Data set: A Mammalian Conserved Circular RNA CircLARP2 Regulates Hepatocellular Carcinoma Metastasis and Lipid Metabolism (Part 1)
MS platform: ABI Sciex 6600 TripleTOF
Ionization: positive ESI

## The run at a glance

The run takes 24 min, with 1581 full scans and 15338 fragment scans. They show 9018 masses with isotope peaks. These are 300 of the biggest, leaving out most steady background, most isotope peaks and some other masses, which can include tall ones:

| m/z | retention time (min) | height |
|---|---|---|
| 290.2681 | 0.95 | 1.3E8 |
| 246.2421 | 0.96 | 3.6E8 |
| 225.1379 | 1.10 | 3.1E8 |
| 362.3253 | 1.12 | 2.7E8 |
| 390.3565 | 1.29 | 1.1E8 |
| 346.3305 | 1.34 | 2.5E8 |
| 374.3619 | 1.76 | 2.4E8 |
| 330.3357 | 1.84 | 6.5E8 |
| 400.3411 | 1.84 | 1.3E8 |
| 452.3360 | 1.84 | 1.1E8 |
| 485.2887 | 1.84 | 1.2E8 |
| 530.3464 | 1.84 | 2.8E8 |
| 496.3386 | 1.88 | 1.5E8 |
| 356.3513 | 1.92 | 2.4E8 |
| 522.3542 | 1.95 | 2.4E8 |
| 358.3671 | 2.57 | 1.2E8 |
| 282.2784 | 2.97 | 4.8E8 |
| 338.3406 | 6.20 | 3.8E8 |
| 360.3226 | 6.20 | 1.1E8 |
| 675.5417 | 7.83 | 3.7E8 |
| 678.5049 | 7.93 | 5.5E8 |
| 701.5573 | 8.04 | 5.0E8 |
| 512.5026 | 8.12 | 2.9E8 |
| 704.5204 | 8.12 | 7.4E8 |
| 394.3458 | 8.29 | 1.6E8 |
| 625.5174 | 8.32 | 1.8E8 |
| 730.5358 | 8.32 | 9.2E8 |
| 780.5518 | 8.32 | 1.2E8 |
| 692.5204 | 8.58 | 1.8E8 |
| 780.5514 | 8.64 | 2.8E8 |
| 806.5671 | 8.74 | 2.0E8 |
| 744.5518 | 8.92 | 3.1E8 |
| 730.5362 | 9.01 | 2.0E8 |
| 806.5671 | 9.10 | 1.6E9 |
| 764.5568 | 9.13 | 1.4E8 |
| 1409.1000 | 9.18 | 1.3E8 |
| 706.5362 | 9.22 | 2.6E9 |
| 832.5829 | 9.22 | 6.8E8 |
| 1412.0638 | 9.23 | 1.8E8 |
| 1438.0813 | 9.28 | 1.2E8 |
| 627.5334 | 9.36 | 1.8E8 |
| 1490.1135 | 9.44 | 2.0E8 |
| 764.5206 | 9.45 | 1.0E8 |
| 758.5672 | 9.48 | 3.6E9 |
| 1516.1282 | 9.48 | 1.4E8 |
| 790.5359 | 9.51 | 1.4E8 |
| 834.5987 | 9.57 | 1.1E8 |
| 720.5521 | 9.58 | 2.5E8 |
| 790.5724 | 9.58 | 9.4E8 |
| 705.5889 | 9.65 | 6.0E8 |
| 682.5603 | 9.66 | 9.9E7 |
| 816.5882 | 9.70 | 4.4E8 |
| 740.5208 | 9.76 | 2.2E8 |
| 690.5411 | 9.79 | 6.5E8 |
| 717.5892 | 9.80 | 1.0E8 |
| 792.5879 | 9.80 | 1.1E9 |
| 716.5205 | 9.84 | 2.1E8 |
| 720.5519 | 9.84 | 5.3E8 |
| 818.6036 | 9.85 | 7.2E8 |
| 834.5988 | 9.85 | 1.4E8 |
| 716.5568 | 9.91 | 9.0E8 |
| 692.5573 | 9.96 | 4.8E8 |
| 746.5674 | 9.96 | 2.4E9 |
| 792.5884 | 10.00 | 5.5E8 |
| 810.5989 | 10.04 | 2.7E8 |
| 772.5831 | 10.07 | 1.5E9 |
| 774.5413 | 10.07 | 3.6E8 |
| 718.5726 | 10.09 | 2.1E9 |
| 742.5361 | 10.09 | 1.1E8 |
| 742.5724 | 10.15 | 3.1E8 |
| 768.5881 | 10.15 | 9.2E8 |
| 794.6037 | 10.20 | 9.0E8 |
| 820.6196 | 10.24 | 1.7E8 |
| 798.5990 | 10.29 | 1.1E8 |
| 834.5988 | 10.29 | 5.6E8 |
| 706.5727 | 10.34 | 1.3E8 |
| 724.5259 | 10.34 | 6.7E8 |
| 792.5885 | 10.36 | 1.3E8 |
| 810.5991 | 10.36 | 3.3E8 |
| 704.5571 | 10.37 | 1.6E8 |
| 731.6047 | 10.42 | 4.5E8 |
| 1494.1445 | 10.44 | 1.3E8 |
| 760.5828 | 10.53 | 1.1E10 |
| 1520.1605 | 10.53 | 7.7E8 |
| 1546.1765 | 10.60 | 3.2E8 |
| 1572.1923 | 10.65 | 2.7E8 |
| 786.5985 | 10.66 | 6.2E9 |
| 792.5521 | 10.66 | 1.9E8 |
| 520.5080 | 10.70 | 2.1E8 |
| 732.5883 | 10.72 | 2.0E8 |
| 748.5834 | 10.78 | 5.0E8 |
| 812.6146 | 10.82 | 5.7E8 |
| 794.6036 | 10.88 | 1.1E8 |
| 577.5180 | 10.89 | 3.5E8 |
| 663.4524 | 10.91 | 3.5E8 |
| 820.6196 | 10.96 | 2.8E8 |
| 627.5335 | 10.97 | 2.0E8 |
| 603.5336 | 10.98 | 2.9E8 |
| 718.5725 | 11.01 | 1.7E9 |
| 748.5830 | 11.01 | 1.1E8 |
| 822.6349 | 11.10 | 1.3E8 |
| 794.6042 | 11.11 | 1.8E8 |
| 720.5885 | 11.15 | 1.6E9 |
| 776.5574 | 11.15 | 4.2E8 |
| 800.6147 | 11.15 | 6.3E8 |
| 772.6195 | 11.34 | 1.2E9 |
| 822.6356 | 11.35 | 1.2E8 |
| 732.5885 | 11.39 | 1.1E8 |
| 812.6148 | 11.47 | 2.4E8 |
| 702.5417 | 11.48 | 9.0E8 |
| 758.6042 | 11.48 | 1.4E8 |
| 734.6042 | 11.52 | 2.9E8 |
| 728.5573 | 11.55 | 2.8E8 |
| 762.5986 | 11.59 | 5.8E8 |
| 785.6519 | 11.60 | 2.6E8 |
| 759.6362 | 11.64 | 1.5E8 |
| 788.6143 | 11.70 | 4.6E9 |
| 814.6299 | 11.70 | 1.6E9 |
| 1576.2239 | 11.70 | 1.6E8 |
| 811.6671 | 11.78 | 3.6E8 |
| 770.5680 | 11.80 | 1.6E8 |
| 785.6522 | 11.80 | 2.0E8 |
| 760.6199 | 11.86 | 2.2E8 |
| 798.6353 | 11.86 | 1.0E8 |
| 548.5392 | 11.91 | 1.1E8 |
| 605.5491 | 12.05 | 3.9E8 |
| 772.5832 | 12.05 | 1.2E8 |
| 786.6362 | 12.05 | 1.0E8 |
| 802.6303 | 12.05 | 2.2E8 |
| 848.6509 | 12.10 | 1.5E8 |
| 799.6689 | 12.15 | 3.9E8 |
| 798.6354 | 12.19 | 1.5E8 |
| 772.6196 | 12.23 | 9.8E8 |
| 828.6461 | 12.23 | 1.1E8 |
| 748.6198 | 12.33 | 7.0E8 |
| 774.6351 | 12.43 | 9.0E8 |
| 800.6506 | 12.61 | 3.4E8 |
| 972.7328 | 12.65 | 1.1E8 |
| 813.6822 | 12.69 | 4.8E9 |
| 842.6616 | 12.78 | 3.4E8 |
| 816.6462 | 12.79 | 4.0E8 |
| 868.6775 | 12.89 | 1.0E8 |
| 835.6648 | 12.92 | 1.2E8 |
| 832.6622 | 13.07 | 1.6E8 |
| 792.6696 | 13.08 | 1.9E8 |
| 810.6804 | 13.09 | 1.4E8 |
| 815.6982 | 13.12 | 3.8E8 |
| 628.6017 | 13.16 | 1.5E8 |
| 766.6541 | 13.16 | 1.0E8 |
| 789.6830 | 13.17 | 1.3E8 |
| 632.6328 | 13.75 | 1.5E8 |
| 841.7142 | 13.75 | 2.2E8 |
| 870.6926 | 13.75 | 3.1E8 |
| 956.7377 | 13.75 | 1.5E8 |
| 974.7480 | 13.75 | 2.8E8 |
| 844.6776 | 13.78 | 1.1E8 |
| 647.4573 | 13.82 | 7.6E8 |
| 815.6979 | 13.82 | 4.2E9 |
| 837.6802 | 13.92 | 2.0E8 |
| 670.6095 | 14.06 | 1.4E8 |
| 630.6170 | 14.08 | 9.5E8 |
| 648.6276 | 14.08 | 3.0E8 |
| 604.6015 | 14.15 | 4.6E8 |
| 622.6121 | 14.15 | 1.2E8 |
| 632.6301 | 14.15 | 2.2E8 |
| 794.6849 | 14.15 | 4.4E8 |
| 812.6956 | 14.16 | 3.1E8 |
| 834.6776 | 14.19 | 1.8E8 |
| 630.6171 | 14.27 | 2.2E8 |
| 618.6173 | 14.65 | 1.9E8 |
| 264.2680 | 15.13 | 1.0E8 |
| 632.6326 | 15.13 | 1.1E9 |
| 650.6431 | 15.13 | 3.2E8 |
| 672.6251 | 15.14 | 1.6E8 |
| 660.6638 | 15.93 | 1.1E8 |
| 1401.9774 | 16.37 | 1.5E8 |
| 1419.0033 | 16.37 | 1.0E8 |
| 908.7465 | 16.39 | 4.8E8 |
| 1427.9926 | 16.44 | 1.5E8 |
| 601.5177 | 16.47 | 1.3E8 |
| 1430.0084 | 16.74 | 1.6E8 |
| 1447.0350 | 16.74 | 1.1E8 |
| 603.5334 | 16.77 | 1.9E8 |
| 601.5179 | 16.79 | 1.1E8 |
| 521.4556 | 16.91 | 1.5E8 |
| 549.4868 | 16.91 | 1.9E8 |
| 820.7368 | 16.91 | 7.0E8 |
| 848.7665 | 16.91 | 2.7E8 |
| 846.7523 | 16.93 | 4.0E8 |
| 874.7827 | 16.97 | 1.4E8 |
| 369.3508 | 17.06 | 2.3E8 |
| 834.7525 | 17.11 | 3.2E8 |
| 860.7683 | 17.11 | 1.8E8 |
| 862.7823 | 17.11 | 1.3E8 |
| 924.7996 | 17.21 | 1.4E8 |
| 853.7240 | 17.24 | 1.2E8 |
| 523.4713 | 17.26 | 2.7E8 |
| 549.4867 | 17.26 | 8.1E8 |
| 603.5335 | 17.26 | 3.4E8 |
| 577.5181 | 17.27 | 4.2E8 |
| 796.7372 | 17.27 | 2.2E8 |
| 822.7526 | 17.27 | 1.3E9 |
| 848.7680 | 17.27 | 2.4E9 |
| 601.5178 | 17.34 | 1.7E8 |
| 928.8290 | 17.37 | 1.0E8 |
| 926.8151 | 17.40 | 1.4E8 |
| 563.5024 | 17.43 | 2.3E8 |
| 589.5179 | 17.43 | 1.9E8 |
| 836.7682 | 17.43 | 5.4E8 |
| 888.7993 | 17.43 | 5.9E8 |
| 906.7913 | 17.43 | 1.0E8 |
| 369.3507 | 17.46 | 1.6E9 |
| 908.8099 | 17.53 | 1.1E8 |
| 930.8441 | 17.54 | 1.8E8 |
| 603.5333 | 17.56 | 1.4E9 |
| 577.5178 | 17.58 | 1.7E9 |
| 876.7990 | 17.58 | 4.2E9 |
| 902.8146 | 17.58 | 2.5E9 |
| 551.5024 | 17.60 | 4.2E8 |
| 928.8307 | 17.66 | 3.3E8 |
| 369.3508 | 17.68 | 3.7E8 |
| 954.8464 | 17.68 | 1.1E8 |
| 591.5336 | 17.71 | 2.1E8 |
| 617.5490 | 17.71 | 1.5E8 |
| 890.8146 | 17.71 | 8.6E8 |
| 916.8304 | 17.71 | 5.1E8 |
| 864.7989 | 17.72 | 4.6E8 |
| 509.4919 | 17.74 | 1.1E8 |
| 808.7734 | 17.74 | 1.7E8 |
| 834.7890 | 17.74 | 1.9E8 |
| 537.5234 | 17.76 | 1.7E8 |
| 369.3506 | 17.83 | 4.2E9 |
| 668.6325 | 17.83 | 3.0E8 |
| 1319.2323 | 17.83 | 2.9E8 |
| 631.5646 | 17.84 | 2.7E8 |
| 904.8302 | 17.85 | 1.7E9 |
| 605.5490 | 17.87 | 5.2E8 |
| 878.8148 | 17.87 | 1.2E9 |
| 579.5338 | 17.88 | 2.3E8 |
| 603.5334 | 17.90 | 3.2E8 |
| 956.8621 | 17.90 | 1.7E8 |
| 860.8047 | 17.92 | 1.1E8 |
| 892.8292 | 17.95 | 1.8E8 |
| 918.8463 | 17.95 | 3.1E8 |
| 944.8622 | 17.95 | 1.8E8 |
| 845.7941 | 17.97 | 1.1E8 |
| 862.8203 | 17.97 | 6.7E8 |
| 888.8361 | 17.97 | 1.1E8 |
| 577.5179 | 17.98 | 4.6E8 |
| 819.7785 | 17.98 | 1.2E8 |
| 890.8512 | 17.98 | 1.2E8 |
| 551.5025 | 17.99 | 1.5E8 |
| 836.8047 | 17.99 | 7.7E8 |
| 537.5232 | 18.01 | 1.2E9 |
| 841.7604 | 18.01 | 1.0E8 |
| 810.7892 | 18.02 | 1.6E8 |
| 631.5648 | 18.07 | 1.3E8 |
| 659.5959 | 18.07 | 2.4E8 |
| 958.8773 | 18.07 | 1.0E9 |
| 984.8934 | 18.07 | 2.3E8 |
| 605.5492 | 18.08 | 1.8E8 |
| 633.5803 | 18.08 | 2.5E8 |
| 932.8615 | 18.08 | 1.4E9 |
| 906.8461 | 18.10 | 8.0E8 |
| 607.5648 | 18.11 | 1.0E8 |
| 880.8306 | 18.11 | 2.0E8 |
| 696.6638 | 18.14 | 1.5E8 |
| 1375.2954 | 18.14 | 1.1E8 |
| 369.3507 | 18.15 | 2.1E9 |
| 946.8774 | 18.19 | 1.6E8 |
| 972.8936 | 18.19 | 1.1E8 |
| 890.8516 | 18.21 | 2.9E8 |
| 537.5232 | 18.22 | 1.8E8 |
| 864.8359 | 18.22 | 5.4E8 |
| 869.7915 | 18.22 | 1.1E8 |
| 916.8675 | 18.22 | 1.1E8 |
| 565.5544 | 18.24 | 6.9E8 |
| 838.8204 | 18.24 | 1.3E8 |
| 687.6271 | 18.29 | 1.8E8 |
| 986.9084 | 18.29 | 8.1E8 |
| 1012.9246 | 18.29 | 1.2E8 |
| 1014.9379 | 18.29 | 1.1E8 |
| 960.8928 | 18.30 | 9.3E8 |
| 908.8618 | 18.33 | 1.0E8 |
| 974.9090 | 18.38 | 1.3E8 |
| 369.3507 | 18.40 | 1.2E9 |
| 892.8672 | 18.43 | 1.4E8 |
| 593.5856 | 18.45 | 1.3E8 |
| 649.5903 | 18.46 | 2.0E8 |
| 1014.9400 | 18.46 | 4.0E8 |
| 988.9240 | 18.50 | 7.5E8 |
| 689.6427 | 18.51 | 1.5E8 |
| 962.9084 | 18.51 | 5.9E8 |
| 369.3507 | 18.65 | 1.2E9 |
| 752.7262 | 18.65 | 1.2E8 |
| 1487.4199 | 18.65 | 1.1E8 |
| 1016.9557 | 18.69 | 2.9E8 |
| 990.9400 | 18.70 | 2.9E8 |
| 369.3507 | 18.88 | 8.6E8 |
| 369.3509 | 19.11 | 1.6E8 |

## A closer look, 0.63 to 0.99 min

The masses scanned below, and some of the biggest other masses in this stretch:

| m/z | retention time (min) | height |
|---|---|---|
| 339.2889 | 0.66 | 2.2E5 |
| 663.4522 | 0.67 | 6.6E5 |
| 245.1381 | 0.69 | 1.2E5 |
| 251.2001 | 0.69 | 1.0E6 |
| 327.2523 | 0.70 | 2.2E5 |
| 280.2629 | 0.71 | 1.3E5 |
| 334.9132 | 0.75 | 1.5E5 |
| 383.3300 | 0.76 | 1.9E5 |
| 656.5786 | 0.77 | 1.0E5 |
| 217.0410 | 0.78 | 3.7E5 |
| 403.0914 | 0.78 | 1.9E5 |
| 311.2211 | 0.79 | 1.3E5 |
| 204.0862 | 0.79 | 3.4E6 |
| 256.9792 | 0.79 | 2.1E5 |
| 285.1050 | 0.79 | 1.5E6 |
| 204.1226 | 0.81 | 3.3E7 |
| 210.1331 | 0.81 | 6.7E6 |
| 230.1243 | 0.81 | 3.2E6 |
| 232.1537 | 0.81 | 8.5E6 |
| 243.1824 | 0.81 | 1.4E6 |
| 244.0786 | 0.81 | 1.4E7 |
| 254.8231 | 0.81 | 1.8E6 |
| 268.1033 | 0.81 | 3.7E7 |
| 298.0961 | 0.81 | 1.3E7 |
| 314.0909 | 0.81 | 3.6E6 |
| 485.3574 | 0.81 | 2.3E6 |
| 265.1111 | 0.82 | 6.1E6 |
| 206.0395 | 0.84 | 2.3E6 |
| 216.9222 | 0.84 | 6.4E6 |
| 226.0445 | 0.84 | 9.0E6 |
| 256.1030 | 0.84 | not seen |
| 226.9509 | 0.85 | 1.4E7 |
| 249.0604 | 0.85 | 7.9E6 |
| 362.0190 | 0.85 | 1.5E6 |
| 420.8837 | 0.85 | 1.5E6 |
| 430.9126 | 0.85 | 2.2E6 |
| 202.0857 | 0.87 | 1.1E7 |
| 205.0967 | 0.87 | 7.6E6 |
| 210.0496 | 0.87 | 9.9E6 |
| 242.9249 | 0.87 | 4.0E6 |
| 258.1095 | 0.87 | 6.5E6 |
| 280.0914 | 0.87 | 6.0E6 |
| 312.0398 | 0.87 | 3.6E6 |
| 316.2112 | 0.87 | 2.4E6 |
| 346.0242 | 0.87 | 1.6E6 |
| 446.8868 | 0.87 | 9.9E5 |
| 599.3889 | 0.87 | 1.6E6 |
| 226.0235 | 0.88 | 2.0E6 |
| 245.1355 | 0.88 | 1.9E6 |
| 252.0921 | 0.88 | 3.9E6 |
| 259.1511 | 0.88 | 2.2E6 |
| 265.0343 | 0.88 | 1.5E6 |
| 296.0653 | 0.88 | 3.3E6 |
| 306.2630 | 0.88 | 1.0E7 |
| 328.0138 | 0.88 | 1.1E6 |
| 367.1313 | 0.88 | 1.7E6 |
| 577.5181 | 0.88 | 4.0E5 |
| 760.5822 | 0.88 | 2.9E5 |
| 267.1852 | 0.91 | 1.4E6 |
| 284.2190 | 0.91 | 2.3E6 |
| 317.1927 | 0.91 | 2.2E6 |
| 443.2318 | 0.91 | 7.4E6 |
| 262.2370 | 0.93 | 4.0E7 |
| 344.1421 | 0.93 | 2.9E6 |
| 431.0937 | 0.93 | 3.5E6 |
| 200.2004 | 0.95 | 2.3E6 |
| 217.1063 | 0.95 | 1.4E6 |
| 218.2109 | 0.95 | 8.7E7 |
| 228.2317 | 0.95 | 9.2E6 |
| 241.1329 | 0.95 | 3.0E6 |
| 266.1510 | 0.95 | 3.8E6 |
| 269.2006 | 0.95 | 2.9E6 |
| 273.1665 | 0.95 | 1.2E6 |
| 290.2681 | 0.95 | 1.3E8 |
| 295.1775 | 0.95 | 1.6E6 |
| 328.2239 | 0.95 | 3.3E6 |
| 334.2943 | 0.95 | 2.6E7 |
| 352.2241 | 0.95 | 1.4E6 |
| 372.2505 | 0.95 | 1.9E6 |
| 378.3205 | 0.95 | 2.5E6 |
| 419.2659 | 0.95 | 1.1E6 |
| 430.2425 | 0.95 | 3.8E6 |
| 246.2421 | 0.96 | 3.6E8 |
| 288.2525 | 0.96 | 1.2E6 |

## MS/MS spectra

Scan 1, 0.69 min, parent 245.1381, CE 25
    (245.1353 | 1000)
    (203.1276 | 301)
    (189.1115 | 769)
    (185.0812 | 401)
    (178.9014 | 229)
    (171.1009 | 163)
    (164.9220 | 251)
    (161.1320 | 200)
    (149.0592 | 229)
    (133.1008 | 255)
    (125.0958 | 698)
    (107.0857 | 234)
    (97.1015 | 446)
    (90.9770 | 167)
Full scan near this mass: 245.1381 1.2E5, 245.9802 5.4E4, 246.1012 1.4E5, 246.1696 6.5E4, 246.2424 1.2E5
Losses from the precursor: C2H2O to 203.1276. Low-mass fragments fit 125.0958 C8H13O+, 107.0857 C8H11+, 97.1015 C7H13+. No confident formula. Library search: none.

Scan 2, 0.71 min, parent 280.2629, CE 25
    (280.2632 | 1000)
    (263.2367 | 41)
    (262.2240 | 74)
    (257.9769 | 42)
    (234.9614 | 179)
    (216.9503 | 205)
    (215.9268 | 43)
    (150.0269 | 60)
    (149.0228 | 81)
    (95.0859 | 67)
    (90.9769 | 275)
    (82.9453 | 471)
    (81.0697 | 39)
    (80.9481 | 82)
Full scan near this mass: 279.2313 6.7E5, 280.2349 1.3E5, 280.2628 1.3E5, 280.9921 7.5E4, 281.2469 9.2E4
Ion formula probably C18H34NO+. This spectrum alone may not be enough to confirm it. The spectrum may be mixed.

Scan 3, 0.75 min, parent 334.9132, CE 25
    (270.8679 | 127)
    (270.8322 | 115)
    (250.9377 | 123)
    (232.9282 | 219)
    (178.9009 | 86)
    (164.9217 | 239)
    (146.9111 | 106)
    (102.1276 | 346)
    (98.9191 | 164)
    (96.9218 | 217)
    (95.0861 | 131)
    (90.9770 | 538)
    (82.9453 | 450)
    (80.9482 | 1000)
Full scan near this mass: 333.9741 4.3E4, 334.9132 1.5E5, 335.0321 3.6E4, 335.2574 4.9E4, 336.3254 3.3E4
Reads as inorganic or metal-containing ion. Confidence 0.65.

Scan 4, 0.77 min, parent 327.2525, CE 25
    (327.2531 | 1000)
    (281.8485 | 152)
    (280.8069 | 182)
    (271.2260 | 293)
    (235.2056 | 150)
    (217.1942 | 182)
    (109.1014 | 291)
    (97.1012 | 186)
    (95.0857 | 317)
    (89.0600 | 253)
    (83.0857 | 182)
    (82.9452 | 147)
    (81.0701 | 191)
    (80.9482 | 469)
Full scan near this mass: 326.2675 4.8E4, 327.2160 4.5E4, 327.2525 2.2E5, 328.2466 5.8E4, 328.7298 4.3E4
The ion is C19H35O4+. Confidence 0.97.
Assigned peaks: m/z 81.0701 C6H9+; m/z 83.0857 C6H11+; m/z 95.0857 C7H11+; m/z 97.1012 C7H13+; m/z 109.1014 C8H13+; m/z 235.2056 C16H27O+ (C3H8O3 lost); m/z 327.2531 C19H35O4+ (precursor)

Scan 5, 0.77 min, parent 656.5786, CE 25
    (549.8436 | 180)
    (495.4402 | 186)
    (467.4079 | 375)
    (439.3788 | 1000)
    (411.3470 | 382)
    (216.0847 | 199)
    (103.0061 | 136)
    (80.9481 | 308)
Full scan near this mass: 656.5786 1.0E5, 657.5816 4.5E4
[M+NH4]+ of TG 36:0, C39H74O6 (rule-based lipid annotation).
Assigned peaks: m/z 411.3470 C25H47O4+; m/z 439.3788 C27H51O4+; m/z 495.4402 C31H59O4+ (C8H19NO2 lost)

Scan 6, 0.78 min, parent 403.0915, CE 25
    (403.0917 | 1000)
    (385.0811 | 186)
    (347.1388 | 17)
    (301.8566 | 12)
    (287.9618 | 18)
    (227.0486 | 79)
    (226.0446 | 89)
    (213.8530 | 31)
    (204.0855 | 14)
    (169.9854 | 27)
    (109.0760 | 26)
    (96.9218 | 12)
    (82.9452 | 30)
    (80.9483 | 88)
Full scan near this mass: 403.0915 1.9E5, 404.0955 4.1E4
Losses from the precursor: H2O to 385.0811. Low-mass fragments fit 109.0760 C6H9N2+. No confident formula. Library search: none.

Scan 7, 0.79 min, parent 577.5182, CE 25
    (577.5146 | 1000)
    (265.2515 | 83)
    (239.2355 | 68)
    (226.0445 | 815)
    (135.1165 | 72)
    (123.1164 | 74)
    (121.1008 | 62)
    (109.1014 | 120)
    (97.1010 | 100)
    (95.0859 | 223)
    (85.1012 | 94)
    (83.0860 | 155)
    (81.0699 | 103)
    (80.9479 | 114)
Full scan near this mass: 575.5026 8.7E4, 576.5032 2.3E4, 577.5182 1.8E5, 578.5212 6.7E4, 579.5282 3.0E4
Low-mass fragments fit 135.1165 C10H15+, 121.1008 C9H13+, 109.1014 C8H13+, 97.1010 C7H13+, 95.0859 C7H11+, 85.1012 C6H13+, 83.0860 C6H11+, 81.0699 C6H9+. No confident formula. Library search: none.

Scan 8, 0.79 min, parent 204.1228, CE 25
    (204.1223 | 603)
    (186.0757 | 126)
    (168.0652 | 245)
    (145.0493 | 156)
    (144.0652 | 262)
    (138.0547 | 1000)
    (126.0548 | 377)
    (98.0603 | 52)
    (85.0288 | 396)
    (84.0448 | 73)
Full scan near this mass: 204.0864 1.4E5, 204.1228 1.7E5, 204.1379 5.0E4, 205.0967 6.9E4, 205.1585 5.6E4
The ion is C9H18NO4+. Confidence 0.98.
Ranked candidates for C9H19NO5 [M+H-H2O]+: 3,4,5,6-tetrahydroxy-2-(propan-2-ylamino)hexanal, CC(C)NC(C=O)C(O)C(O)C(O)CO, p=6%; 6-(hydroxymethyl)-3-(propan-2-ylamino)oxane-2,4,5-triol, CC(C)NC1C(O)OC(CO)C(O)C1O, p=6%; none of these, p=88%
Assigned peaks: m/z 84.0448 C4H6NO+ (C5H12O3 lost); m/z 85.0288 C4H5O2+ (C5H13NO2 lost); m/z 98.0603 C5H8NO+ (C4H10O3 lost); m/z 126.0548 C6H8NO2+; m/z 138.0547 C7H8NO2+; m/z 144.0652 C6H10NO3+ (C3H8O lost); m/z 145.0493 C6H9O4+ (C3H9N lost); m/z 204.1223 C9H18NO4+ (precursor)

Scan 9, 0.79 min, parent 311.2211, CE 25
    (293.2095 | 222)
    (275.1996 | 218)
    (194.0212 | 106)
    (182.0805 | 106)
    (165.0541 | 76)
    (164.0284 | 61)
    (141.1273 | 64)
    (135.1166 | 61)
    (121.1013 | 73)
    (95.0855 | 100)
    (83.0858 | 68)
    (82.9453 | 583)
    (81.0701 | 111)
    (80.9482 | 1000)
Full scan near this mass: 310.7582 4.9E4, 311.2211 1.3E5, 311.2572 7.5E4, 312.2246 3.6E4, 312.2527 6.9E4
Ion formula probably C18H31O4+. Some main peaks are unassigned, so the spectrum may be mixed. The spectrum may be mixed.

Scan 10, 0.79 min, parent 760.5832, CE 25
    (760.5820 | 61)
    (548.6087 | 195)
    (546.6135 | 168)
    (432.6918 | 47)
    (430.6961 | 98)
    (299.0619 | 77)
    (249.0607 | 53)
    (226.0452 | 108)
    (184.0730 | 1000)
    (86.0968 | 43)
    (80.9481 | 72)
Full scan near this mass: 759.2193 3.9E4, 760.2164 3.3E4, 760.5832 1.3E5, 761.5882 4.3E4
Level 3: PC 34:1 | C42H82NO8P | [M+H]+. Only the total of carbons and double bonds is known.
Assigned peaks: m/z 86.0968 C5H12N+; m/z 184.0730 C5H15NO4P+; m/z 760.5820 C42H83NO8P+ (precursor)

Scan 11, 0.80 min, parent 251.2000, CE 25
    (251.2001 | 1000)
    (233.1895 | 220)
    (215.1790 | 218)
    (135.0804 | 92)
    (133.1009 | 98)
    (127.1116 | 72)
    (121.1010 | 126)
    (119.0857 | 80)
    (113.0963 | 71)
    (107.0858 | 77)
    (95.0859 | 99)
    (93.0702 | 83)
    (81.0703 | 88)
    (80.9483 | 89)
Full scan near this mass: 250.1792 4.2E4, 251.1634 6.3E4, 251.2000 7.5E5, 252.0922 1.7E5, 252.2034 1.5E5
The ion is C16H27O2+. Confidence 1.00.
Assigned peaks: m/z 81.0703 C6H9+ (C10H18O2 lost); m/z 93.0702 C7H9+ (C9H18O2 lost); m/z 95.0859 C7H11+ (C9H16O2 lost); m/z 107.0858 C8H11+ (C8H16O2 lost); m/z 113.0963 C7H13O+ (C9H14O lost); m/z 119.0857 C9H11+ (C7H16O2 lost); m/z 121.1010 C9H13+ (C7H14O2 lost); m/z 127.1116 C8H15O+ (C8H12O lost); m/z 133.1009 C10H13+ (C6H14O2 lost); m/z 135.0804 C9H11O+ (C7H16O lost); m/z 215.1790 C16H23+ (2 H2O lost); m/z 233.1895 C16H25O+ (H2O lost); m/z 251.2001 C16H27O2+ (precursor)

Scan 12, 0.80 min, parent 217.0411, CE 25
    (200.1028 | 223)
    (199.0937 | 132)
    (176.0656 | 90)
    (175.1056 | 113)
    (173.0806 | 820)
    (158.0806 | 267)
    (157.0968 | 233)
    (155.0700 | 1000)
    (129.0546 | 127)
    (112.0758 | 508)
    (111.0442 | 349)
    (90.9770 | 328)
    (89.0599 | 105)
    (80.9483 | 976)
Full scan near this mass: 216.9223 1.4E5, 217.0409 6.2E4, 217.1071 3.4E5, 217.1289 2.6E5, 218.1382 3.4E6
Low-mass fragments fit 155.0700 C8H11O3+. No confident formula. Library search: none. The spectrum may be mixed.

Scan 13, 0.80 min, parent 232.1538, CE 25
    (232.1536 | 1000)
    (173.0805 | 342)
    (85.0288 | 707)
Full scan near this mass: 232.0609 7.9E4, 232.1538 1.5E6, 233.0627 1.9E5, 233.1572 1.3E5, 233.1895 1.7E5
[M+H]+ of CAR 4:0, C11H21NO4 (rule-based lipid annotation).
Assigned peaks: m/z 85.0288 C4H5O2+ (C7H17NO2 lost); m/z 173.0805 C8H13O4+ (C3H9N lost); m/z 232.1536 C11H22NO4+ (precursor)

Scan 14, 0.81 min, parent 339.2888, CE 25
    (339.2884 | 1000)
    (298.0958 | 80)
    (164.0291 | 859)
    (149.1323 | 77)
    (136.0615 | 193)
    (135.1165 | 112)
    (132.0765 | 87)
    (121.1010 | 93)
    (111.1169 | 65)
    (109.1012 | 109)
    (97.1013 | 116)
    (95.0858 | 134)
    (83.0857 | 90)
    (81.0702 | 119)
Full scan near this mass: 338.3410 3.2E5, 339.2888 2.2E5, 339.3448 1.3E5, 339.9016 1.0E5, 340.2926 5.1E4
The ion is C21H39O3+.

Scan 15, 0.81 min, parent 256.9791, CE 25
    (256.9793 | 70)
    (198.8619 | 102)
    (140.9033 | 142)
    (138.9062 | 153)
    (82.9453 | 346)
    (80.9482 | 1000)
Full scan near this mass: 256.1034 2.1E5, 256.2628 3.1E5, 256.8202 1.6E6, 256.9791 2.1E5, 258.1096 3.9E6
Reads as inorganic or metal-containing ion. Confidence 0.80. The spectrum may be mixed.

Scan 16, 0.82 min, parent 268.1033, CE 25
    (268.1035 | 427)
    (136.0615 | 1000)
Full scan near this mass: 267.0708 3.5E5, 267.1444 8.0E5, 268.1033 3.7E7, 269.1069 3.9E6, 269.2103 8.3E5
[M+H]+ of C10H13N5O4: Adenosine, Nc1ncnc2c1ncn2C1OC(CO)C(O)C1O. Confidence 0.90.
Ranked candidates for C10H13N5O4 [M+H]+: Adenosine, Nc1ncnc2c1ncn2C1OC(CO)C(O)C1O, p=90%; none of these, p=10%
Assigned peaks: m/z 136.0615 C5H6N5+ protonated adenine; m/z 268.1035 C10H14N5O4+ (precursor)

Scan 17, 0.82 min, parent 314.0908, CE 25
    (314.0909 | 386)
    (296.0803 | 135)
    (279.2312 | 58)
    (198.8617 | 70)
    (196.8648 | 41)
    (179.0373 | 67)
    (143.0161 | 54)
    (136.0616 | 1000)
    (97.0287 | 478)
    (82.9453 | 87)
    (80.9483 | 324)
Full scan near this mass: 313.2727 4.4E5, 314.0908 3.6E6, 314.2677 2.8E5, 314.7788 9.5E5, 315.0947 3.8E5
[M+H]+ of C11H15N5O4S; best candidate, uncertain: 5'-Deoxy-5'-(methylsulfinyl)adenosine, C[S+]([O-])CC1OC(n2cnc3c(N)ncnc32)C(O)C1O. Confidence 0.69.
Ranked candidates for C11H15N5O4S [M+H]+: 5'-Deoxy-5'-(methylsulfinyl)adenosine, C[S+]([O-])CC1OC(n2cnc3c(N)ncnc32)C(O)C1O, p=69%; none of these, p=31%
Assigned peaks: m/z 97.0287 C5H5O2+; m/z 143.0161 C6H7O2S+ (C5H9N5O2 lost); m/z 179.0373 C6H11O4S+ (C5H5N5 lost); m/z 314.0909 C11H16N5O4S+ (precursor)

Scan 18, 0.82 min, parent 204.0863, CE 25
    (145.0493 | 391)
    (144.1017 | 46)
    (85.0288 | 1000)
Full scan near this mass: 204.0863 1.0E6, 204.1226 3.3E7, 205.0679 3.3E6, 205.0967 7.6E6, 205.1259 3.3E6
The ion is C8H14NO5+. Confidence 0.92.
Assigned peaks: m/z 85.0288 C4H5O2+ (C4H9NO3 lost); m/z 145.0493 C6H9O4+ (C2H5NO lost)

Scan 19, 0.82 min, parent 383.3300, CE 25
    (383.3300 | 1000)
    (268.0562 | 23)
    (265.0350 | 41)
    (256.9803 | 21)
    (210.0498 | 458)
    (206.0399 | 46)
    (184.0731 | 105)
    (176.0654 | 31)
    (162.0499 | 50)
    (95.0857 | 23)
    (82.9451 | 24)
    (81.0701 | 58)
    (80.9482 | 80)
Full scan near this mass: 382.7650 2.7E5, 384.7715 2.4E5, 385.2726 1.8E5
Ion formula probably C27H43O+. This spectrum alone may not be enough to confirm it.

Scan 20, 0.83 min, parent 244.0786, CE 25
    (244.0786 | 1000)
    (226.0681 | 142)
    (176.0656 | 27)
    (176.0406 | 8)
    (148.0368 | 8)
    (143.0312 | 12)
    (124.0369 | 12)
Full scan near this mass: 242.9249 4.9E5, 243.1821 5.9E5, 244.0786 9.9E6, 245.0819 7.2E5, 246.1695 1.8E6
C8H15NNaO6+; most likely C8H15NO6 as [M+Na]+. No structure assigned. Confidence 0.99. Class: Organooxygen compounds.
Assigned peaks: m/z 124.0369 C4H7NNaO2+ (C4H8O4 lost); m/z 143.0312 C4H8NaO4+ (C4H7NO2 lost); m/z 226.0681 C8H13NNaO5+ (H2O lost); m/z 244.0786 C8H15NNaO6+ (precursor)

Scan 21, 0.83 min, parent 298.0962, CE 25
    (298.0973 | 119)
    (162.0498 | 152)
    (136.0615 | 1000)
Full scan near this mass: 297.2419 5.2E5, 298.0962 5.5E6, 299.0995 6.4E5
[M+H]+ of C11H15N5O3S: 5'-methylthioadenosine, CSCC1OC(n2cnc3c(N)ncnc32)C(O)C1O. Confidence 0.94.
Ranked candidates for C11H15N5O3S [M+H]+: 5'-methylthioadenosine, CSCC1OC(n2cnc3c(N)ncnc32)C(O)C1O, p=94%; none of these, p=6%
Assigned peaks: m/z 136.0615 C5H6N5+ protonated adenine; m/z 298.0973 C11H16N5O3S+ (precursor)

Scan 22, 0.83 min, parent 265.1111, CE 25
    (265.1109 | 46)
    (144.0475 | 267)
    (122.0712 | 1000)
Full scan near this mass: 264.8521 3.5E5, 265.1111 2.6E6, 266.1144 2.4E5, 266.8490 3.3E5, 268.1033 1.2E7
The ion is C12H17N4OS+. Confidence 1.00.
Assigned peaks: m/z 122.0712 C6H8N3+ (C6H9NOS lost); m/z 144.0475 C6H10NOS+ (C6H7N3 lost); m/z 265.1109 C12H17N4OS+ (precursor)

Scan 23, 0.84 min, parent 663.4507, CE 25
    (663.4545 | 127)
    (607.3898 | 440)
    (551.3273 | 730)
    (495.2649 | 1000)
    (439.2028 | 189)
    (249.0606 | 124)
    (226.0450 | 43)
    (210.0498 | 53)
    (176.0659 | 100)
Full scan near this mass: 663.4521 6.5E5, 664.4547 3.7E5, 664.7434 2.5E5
[M+H]+ of C42H63O4P; probably Tris(2,4-di-tert-butylphenyl)phosphate, CC(C)(C)c1ccc(OP(=O)(Oc2ccc(C(C)(C)C)cc2C(C)(C)C)Oc2ccc(C(C)(C)C)cc2C(C)(C)C)c(C(C)(C)C)c1 or a near isomer. Confidence 0.73.
Ranked candidates for C42H63O4P [M+H]+: Tris(2,4-di-tert-butylphenyl)phosphate, CC(C)(C)c1ccc(OP(=O)(Oc2ccc(C(C)(C)C)cc2C(C)(C)C)Oc2ccc(C(C)(C)C)cc2C(C)(C)C)c(C(C)(C)C)c1, p=39%; tris(3,5-ditert-butylphenyl) phosphate, CC(C)(C)c1cc(OP(=O)(Oc2cc(C(C)(C)C)cc(C(C)(C)C)c2)Oc2cc(C(C)(C)C)cc(C(C)(C)C)c2)cc(C(C)(C)C)c1, p=4%; none of these, p=57%
Assigned peaks: m/z 439.2028 C26H32O4P+; m/z 495.2649 C30H40O4P+ (C12H24 lost); m/z 551.3273 C34H48O4P+ (C8H16 lost); m/z 607.3898 C38H56O4P+ (C4H8 lost); m/z 663.4545 C42H64O4P+ (precursor)

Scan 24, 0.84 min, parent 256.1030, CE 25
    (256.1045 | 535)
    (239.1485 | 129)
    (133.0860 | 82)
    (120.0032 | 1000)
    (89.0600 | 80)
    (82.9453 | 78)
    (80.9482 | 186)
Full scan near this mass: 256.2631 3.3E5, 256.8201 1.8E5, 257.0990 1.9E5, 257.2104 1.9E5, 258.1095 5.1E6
Ion formula probably C9H14N5O4+. This ion alone may not settle the call. Confidence 0.54.
Assigned peaks: m/z 89.0600 C4H9O2+ (C5H5N5O2 lost); m/z 133.0860 C6H13O3+ (C3HN5O lost); m/z 256.1045 C9H14N5O4+ (precursor)

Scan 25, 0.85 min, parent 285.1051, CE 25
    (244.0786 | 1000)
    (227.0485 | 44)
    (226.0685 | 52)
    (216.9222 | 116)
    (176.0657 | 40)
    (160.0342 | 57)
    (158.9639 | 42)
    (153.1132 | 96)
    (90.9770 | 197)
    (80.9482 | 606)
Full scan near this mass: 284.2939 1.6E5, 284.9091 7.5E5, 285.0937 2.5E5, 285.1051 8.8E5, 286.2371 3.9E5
The ion is C10H18N2NaO6+. This ion alone may not settle the call. Confidence 0.95.
Assigned peaks: m/z 226.0685 C8H13NNaO5+ (C2H5NO lost); m/z 244.0786 C8H15NNaO6+ (C2H3N lost)

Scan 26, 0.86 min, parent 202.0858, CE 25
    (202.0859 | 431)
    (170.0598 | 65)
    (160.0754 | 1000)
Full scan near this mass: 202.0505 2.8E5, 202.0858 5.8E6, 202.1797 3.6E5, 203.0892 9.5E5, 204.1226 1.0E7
The ion is C12H12NO2+. May be an in-source fragment. Confidence 1.00.
Assigned peaks: m/z 160.0754 C10H10NO+ (C2H2O lost); m/z 170.0598 C11H8NO+ (CH4O lost); m/z 202.0859 C12H12NO2+ (precursor)

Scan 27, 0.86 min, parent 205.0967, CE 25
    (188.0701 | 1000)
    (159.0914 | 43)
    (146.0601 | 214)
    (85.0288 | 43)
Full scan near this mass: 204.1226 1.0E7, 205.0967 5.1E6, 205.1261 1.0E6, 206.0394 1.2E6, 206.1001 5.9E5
Level 2: Tryptophan | C11H12N2O2 | [M+H]+ | c1ccc2c(CC(N)C(=O)O)c[nH]c2c1 Alternative with the same formula: O=C(O)CNCc1c[nH]c2ccccc12.
Assigned peaks: m/z 146.0601 C9H8NO+ (C2H5NO lost); m/z 159.0914 C10H11N2+ (CH2O2 lost); m/z 188.0701 C11H10NO2+ (NH3 lost)

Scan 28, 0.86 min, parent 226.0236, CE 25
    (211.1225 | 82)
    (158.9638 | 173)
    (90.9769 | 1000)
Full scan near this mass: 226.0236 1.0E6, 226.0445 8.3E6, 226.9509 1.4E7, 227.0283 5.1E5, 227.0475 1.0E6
Reads as inorganic or metal-containing ion. Confidence 0.65. The spectrum may be mixed.

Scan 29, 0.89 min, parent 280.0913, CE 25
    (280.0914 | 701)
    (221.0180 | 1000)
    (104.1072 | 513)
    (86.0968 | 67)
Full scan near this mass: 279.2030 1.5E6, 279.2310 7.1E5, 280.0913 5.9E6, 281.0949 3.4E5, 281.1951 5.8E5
[M+Na]+ of C8H20NO6P: Glycero-3-phosphocholine, C[N+](C)(C)CCOP(=O)([O-])OCC(O)CO. Confidence 0.98.
Ranked candidates for C8H20NO6P [M+Na]+: Glycero-3-phosphocholine, C[N+](C)(C)CCOP(=O)([O-])OCC(O)CO, p=98%; none of these, p=2%
Assigned peaks: m/z 86.0968 C5H12N+ (C3H8NaO6P lost); m/z 104.1072 C5H14NO+ choline; m/z 221.0180 C5H11NaO6P+ (C3H9N lost); m/z 280.0914 C8H20NNaO6P+ (precursor)

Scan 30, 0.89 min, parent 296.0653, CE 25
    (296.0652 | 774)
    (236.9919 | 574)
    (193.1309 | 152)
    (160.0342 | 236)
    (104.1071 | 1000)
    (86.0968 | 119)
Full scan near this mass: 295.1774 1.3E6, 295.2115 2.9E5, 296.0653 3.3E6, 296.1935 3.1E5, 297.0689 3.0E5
Elutes with scan 29, and together they fit one molecule, C8H20NO6P, as [M+Na]+ there and [M+K]+ here. [M+K]+ of C8H20NO6P: Glycero-3-phosphocholine, C[N+](C)(C)CCOP(=O)([O-])OCC(O)CO. Confidence 0.93. Class: Glycerophospholipids.
Ranked candidates for C8H20NO6P [M+K]+: Glycero-3-phosphocholine, C[N+](C)(C)CCOP(=O)([O-])OCC(O)CO, p=93%; none of these, p=7%
Assigned peaks: m/z 86.0968 C5H12N+; m/z 104.1071 C5H14NO+ choline; m/z 236.9919 C5H11KO6P+ (C3H9N lost); m/z 296.0652 C8H20KNO6P+ (precursor)

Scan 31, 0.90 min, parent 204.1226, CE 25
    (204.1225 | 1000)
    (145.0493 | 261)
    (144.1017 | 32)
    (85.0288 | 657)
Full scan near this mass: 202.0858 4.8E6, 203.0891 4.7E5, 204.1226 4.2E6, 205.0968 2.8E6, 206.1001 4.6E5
[M]+ of C9H18NO4: Acetylcarnitine, CC(=O)OC(CC(=O)O)C[N+](C)(C)C. Confidence 0.97.
Ranked candidates for C9H18NO4 [M]+: Acetylcarnitine, CC(=O)OC(CC(=O)O)C[N+](C)(C)C, p=97%; none of these, p=3%
Assigned peaks: m/z 85.0288 C4H5O2+ acylcarnitine marker; m/z 144.1017 C7H14NO2+ (C2H4O2 lost); m/z 145.0493 C6H9O4+ (C3H9N lost); m/z 204.1225 C9H18NO4+ (precursor)

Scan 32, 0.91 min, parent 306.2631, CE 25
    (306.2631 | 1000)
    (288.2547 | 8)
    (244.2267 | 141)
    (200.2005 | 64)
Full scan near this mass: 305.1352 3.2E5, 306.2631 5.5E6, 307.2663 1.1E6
C16H36NO4+; most likely C16H35NO4 as [M+H]+. No structure assigned. Confidence 0.97.
Ranked candidates for C16H35NO4 [M+H]+: 2-[2-[2-(2-hydroxyethoxy)ethyl-octylamino]ethoxy]ethanol, CCCCCCCCN(CCOCCO)CCOCCO, p=26%; OCCCCCCCCCCN(CCO)CCOCCO (in silico), p=10%; none of these, p=64%
Assigned peaks: m/z 200.2005 C12H26NO+ (C4H10O3 lost); m/z 244.2267 C14H30NO2+ (C2H6O2 lost); m/z 306.2631 C16H36NO4+ (precursor)

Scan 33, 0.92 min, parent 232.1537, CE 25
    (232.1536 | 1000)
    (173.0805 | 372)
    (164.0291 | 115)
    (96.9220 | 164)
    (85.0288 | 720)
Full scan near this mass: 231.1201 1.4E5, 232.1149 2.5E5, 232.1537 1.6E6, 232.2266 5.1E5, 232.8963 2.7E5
Level 3: CAR 4:0 | C11H21NO4 | [M+H]+.
Assigned peaks: m/z 85.0288 C4H5O2+ (C7H17NO2 lost); m/z 173.0805 C8H13O4+ (C3H9N lost); m/z 232.1536 C11H22NO4+ (precursor)

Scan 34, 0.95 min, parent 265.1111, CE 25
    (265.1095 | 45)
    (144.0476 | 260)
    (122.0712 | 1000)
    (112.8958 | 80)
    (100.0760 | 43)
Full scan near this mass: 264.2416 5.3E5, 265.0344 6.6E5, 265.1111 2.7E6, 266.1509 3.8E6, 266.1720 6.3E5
The ion is C12H17N4OS+. Confidence 1.00.
Assigned peaks: m/z 100.0760 C5H10NO+ (C7H7N3S lost); m/z 122.0712 C6H8N3+ (C6H9NOS lost); m/z 144.0476 C6H10NOS+ (C6H7N3 lost); m/z 265.1095 C12H17N4OS+ (precursor)

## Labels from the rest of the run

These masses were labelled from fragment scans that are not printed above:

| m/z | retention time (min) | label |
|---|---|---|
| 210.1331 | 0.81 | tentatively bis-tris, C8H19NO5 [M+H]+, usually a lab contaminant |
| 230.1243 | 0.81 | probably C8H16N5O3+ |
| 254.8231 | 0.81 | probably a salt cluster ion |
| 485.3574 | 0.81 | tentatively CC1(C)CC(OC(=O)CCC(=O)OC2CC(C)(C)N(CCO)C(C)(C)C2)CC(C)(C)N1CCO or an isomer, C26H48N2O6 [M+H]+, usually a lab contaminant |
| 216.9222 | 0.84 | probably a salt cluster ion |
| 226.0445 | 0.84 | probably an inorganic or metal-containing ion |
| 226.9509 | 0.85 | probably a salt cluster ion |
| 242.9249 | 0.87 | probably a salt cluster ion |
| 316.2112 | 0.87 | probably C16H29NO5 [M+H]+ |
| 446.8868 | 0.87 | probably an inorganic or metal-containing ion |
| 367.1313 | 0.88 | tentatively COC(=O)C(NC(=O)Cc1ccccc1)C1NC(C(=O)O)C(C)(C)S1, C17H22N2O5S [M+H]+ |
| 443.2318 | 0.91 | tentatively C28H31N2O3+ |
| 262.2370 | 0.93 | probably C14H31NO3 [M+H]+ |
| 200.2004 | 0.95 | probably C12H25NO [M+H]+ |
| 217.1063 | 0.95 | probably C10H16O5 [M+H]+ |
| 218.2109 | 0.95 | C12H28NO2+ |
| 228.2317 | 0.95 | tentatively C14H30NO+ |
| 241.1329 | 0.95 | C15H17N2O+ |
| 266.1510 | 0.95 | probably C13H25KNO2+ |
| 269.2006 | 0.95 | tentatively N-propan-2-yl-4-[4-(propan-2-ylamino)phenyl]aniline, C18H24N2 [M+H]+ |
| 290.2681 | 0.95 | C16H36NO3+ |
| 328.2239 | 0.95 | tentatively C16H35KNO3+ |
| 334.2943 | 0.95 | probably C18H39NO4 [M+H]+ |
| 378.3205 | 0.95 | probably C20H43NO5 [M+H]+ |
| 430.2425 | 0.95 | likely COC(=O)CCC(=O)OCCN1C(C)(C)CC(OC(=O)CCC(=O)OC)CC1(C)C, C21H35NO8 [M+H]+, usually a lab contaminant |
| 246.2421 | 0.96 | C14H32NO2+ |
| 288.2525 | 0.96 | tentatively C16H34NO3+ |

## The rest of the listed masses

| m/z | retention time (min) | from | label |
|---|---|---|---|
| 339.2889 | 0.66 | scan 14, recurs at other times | probably C21H39O3+ (perhaps background, or a peak's tail) |
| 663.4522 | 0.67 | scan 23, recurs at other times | likely Tris(2,4-di-tert-butylphenyl)phosphate or an isomer, C42H63O4P [M+H]+, usually a lab contaminant (perhaps background, or a peak's tail) |
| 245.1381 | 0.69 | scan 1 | unknown |
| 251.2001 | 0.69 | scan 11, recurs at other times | C16H27O2+ (perhaps background, or a peak's tail) |
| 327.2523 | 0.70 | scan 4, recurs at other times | C19H35O4+ (perhaps background, or a peak's tail) |
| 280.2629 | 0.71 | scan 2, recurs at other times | tentatively C18H34NO+ (the spectrum may be mixed) (perhaps background, or a peak's tail) |
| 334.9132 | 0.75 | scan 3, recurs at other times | probably an inorganic or metal-containing ion (perhaps background, or a peak's tail) |
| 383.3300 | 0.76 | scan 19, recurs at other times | tentatively C27H43O+ (perhaps background, or a peak's tail) |
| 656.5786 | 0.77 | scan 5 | TG 36:0, C39H74O6 [M+NH4]+ |
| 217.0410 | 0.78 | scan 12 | unknown |
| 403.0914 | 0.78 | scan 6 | unknown |
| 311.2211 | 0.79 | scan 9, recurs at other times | tentatively C18H31O4+ (the spectrum may be mixed) (perhaps background, or a peak's tail) |
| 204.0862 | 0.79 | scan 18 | C8H14NO5+ |
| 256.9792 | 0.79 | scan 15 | probably an inorganic or metal-containing ion |
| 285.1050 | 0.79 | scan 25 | probably C10H18N2NaO6+ |
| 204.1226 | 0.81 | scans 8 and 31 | Acetylcarnitine, C9H18NO4 [M]+ |
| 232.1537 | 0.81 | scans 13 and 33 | CAR 4:0, C11H21NO4 [M+H]+ |
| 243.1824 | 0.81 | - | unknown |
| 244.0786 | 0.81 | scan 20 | probably C8H15NO6 [M+Na]+ |
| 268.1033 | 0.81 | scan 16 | Adenosine, C10H13N5O4 [M+H]+ |
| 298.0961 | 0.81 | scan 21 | 5'-methylthioadenosine, C11H15N5O3S [M+H]+ |
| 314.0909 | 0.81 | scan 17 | tentatively 5'-Deoxy-5'-(methylsulfinyl)adenosine, C11H15N5O4S [M+H]+ |
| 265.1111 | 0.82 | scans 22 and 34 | C12H17N4OS+ |
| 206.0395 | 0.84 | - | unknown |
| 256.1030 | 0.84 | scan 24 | tentatively C9H14N5O4+ (not in the survey scan, so doubtful) |
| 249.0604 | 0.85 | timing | probably [M+2Na-H]+ of the molecule that gives 205.0967 (putatively Tryptophan or an isomer) |
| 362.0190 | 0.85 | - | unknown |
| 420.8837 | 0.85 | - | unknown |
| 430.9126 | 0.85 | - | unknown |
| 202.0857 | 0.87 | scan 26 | C12H12NO2+ |
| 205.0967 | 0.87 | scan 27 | putatively Tryptophan or an isomer, C11H12N2O2 [M+H]+ |
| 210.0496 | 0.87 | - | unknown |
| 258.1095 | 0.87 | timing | probably [M+H]+ of the molecule that gives 280.0914 (Glycero-3-phosphocholine) |
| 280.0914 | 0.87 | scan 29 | Glycero-3-phosphocholine, C8H20NO6P [M+Na]+ |
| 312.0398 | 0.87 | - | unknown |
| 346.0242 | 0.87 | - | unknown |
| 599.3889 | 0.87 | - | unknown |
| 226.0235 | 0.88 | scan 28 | probably an inorganic or metal-containing ion |
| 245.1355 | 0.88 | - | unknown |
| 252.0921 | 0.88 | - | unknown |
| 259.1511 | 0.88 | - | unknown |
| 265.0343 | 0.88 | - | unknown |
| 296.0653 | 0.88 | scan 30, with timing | probably [M+K]+ of the molecule that gives 280.0914 (Glycero-3-phosphocholine) |
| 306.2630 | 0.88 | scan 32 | probably C16H35NO4 [M+H]+ |
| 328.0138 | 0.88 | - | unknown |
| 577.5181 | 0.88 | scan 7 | unknown |
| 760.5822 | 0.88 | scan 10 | PC 34:1, C42H82NO8P [M+H]+ |
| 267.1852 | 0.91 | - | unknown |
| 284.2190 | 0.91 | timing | probably [M+Na]+ of the molecule that gives 262.2370 (C14H31NO3) |
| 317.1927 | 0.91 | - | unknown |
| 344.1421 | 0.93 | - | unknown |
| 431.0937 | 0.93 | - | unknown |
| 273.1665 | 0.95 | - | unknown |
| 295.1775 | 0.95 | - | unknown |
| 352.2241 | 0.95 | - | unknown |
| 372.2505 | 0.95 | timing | probably [M+K]+ of the molecule that gives 334.2943 (C18H39NO4) |
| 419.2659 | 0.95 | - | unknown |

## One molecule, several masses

- At 0.87 min, 2 masses probably come from one molecule, putatively Tryptophan or an isomer (C11H12N2O2): 205.0967 [M+H]+ and 249.0604 [M+2Na-H]+.
- At 0.87 min, 3 masses probably come from one molecule, Glycero-3-phosphocholine (C8H20NO6P): 280.0914 [M+Na]+, 258.1095 [M+H]+ and 296.0653 [M+K]+.
- At 0.93 min, 2 masses probably come from one molecule, C14H31NO3: 262.2370 [M+H]+ and 284.2190 [M+Na]+.
- At 0.95 min, 2 masses probably come from one molecule, C18H39NO4: 334.2943 [M+H]+ and 372.2505 [M+K]+.